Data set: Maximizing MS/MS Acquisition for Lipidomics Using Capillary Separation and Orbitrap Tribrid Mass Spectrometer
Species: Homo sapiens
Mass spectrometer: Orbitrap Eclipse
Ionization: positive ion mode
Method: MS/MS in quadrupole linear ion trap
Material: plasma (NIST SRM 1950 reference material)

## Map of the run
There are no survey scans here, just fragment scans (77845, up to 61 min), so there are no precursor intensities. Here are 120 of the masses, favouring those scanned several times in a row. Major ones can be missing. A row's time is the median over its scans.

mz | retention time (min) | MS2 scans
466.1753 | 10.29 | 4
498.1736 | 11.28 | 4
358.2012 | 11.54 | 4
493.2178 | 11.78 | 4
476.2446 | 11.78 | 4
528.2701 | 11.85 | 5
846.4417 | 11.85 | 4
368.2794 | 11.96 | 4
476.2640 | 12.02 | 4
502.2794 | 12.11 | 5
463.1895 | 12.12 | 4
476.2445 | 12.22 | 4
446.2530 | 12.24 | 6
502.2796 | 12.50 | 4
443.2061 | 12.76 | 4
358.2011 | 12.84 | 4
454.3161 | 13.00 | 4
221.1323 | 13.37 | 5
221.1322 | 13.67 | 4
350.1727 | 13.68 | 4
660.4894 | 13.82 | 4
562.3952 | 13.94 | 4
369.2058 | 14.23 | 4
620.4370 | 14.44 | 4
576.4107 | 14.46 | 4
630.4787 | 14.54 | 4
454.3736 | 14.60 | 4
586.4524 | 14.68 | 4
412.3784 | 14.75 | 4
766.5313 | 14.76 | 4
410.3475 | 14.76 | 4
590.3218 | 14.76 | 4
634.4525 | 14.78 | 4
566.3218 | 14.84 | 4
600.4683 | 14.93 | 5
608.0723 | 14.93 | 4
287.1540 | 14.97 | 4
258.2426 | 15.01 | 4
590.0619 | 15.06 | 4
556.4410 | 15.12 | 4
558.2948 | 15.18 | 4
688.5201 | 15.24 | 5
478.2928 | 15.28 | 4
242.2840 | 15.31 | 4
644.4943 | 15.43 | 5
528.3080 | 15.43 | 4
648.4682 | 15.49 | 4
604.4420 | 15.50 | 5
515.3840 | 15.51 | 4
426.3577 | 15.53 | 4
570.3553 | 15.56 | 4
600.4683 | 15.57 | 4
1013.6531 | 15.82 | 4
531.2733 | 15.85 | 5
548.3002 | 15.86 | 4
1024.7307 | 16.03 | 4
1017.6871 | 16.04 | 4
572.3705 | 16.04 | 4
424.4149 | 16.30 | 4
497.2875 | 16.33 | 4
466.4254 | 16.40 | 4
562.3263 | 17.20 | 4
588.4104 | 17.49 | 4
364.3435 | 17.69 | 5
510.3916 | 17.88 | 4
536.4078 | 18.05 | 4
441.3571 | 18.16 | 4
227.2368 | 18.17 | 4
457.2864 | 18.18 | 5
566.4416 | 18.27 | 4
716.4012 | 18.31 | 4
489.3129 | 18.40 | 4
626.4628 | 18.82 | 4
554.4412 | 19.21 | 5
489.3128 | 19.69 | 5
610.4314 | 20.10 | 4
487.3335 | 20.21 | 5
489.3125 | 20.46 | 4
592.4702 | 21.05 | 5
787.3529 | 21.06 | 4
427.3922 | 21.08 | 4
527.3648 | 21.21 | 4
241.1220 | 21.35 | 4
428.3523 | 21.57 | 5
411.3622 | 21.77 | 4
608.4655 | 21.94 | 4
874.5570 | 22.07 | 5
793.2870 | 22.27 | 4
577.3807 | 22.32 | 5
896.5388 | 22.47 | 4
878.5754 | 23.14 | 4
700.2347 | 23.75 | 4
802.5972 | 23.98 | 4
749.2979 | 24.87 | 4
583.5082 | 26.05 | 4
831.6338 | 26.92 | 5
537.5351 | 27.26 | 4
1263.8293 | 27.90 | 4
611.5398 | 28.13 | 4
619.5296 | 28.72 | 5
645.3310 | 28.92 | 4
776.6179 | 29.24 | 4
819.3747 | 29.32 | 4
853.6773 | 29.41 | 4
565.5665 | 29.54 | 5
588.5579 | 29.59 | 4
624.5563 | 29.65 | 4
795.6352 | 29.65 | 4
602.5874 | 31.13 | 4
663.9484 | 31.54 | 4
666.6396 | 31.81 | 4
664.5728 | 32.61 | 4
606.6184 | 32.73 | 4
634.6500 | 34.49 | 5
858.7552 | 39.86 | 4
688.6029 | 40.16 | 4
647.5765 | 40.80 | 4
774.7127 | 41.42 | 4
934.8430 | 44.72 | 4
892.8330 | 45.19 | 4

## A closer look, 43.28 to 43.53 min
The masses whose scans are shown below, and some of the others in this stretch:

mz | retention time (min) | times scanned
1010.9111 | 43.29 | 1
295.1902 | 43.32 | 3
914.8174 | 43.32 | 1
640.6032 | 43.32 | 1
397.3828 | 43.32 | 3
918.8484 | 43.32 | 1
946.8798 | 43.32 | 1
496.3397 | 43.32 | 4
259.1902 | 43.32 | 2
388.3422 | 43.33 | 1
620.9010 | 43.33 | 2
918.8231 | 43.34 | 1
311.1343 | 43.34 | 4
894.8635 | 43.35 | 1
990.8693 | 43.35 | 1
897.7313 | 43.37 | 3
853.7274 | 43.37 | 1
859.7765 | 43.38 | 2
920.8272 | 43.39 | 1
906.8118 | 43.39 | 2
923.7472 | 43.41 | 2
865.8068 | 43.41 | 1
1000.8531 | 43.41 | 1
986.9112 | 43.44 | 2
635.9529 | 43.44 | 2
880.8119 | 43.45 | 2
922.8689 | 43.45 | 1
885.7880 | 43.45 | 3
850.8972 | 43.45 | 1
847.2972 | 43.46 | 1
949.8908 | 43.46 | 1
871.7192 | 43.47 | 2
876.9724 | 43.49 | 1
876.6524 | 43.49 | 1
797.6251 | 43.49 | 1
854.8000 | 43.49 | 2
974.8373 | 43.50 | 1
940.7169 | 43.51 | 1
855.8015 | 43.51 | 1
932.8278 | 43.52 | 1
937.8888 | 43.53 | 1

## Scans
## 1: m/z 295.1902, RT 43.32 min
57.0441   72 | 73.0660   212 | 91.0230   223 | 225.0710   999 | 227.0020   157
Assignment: Likely siloxane background ion. A better scan would help confirm this.

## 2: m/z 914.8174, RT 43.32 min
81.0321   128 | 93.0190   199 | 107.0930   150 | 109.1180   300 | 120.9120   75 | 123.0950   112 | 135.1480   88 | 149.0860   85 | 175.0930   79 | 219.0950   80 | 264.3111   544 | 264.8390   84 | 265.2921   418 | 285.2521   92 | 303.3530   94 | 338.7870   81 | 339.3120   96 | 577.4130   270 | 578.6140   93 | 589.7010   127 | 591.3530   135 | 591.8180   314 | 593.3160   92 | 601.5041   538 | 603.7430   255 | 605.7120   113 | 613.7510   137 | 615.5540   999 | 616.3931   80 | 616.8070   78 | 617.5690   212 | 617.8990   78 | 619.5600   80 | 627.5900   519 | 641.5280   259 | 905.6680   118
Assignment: Assigned product ions: 627.5900 C39H79O5+, 617.5690 C37H77O6+, 615.5540 C37H75O6+. Composition C58H108NO6+; not identified further.

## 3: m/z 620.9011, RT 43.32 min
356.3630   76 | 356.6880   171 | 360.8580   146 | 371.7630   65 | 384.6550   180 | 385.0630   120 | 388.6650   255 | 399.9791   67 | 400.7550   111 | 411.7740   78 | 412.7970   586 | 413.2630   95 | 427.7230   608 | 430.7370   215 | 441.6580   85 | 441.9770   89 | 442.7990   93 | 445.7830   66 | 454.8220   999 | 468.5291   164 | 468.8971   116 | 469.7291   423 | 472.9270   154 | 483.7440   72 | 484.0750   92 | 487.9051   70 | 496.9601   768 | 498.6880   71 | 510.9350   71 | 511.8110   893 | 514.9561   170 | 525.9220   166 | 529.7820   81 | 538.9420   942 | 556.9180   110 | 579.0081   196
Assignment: Likely inorganic or metal-containing ion.

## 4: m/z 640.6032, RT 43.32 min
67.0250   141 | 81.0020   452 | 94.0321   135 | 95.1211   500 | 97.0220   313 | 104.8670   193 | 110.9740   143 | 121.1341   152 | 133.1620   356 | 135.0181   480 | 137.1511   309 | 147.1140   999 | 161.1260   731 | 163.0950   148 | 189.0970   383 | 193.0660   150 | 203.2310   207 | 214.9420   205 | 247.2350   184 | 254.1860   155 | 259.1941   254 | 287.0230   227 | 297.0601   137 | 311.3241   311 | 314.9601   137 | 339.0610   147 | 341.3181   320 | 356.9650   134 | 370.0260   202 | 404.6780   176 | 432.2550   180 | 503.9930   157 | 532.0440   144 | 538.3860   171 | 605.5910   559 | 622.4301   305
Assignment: Best ion formula, uncertain: C43H78NO2+. Some main peaks are unassigned, so the spectrum may be mixed.

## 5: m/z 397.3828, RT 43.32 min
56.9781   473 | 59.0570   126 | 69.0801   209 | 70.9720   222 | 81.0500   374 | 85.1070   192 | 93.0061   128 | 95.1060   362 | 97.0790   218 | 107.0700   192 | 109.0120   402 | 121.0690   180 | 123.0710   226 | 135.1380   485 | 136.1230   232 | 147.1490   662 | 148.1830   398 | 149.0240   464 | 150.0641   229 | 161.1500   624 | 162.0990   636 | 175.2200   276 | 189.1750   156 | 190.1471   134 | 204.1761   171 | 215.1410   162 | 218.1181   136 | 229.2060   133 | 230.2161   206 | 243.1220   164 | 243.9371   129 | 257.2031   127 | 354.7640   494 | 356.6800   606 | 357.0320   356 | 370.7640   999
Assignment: Unknown.

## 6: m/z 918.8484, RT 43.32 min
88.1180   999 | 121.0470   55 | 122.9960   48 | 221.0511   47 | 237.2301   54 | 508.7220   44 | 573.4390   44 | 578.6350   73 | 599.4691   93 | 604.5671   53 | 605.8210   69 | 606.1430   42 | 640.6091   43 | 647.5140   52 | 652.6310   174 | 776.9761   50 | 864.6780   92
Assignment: Best ion formula, uncertain: C58H112NO6+. Some main peaks are unassigned, so the spectrum may be mixed.

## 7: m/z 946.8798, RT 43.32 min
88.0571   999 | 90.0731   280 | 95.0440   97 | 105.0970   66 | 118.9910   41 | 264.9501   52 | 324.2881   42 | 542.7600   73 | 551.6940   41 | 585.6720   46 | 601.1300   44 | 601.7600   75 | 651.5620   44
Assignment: Best ion formula, uncertain: C60H116NO6+. Some main peaks are unassigned, so the spectrum may be mixed.

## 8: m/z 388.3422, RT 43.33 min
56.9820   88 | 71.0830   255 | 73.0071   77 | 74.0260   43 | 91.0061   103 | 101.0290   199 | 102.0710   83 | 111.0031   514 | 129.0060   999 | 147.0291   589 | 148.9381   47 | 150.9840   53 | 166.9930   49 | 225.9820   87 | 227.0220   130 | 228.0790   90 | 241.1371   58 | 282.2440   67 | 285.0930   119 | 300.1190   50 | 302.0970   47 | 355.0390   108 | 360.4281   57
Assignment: Best ion formula, uncertain: C22H46NO4+. Some main peaks are unassigned, so the spectrum may be mixed.

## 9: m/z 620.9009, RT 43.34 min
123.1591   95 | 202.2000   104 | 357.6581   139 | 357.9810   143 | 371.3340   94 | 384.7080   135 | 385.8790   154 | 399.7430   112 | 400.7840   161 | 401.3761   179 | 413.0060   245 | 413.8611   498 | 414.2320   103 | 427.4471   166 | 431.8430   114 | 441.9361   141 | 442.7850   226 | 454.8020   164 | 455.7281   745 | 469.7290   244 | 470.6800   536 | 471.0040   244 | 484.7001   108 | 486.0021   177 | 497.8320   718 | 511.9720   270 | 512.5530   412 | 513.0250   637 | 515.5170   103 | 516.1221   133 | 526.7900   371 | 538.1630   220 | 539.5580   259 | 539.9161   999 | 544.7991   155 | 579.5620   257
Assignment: Likely inorganic or metal-containing ion.

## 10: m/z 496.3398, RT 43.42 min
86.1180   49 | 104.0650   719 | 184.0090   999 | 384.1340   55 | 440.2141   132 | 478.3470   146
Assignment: Best ion formula, uncertain: C24H51NO7P+. A better scan would help confirm this.

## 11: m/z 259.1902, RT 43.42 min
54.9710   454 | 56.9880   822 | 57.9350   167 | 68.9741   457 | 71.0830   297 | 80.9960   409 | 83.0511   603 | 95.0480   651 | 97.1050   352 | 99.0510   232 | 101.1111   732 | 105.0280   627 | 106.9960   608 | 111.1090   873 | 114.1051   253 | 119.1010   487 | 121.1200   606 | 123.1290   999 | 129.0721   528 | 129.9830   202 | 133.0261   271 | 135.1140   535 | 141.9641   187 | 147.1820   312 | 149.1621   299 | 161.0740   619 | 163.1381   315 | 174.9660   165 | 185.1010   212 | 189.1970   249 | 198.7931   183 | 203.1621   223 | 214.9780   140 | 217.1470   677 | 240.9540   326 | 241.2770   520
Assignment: Assigned product ions: 95.0480 C6H7O+, 80.9960 C4HO2+. Best ion formula, uncertain: C14H27O4+. Some main peaks are unassigned, so the spectrum may be mixed.

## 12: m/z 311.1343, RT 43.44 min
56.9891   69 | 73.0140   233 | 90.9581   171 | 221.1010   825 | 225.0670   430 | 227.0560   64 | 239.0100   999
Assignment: Likely siloxane background ion. A better scan would help confirm this.

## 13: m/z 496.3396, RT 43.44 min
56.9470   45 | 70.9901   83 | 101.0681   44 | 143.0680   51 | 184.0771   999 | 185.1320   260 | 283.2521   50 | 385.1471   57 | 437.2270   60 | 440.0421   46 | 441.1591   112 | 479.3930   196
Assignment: Best ion formula, uncertain: C24H51NO7P+.

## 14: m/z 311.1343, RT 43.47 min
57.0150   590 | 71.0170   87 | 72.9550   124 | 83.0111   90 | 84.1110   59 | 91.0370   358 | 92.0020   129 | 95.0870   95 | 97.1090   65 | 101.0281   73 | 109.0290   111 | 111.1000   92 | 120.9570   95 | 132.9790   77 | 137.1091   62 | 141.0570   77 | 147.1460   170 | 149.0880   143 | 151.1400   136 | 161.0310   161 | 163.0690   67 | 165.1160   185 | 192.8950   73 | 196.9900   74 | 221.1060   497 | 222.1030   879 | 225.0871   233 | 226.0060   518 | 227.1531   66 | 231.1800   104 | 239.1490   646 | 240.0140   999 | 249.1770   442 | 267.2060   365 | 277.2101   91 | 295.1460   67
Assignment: Likely siloxane background ion. A better scan would help confirm this.

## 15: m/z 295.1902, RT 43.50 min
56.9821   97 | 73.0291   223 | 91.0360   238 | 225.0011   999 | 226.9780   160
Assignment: Likely siloxane background ion. A better scan would help confirm this.

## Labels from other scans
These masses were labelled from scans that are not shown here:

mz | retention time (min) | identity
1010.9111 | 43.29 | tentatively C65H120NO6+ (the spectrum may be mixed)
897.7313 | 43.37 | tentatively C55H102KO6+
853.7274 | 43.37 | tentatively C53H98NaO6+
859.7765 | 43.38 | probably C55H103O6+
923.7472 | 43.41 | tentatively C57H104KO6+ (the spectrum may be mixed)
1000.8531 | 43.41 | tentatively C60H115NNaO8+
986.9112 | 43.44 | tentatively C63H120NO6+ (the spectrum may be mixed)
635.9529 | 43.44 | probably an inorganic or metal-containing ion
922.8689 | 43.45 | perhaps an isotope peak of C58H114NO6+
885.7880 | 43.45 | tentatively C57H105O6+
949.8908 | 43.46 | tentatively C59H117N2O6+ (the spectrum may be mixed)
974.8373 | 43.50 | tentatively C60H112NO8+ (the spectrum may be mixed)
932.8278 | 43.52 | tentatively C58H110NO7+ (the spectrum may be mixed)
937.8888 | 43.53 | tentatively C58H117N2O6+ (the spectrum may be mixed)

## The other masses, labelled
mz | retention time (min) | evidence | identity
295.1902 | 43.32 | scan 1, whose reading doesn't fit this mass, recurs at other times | not assigned (perhaps background, or a peak's tail)
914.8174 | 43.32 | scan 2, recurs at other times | probably C58H108NO6+ (perhaps background, or a peak's tail)
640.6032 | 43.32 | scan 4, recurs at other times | tentatively C43H78NO2+ (the spectrum may be mixed) (perhaps background, or a peak's tail)
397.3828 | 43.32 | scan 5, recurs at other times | not assigned (perhaps background, or a peak's tail)
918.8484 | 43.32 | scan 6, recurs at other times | tentatively C58H112NO6+ (the spectrum may be mixed) (perhaps background, or a peak's tail)
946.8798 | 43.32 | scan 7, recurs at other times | tentatively C60H116NO6+ (the spectrum may be mixed) (perhaps background, or a peak's tail)
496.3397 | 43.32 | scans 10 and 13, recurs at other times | tentatively C24H51NO7P+ (perhaps background, or a peak's tail)
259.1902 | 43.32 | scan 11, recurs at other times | tentatively C14H27O4+ (the spectrum may be mixed) (perhaps background, or a peak's tail)
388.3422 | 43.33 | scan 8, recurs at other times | tentatively C22H46NO4+ (the spectrum may be mixed) (perhaps background, or a peak's tail)
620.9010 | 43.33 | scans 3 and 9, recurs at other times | probably an inorganic or metal-containing ion (perhaps background, or a peak's tail)
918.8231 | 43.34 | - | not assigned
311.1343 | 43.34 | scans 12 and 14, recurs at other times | probably a siloxane background ion (perhaps background, or a peak's tail)
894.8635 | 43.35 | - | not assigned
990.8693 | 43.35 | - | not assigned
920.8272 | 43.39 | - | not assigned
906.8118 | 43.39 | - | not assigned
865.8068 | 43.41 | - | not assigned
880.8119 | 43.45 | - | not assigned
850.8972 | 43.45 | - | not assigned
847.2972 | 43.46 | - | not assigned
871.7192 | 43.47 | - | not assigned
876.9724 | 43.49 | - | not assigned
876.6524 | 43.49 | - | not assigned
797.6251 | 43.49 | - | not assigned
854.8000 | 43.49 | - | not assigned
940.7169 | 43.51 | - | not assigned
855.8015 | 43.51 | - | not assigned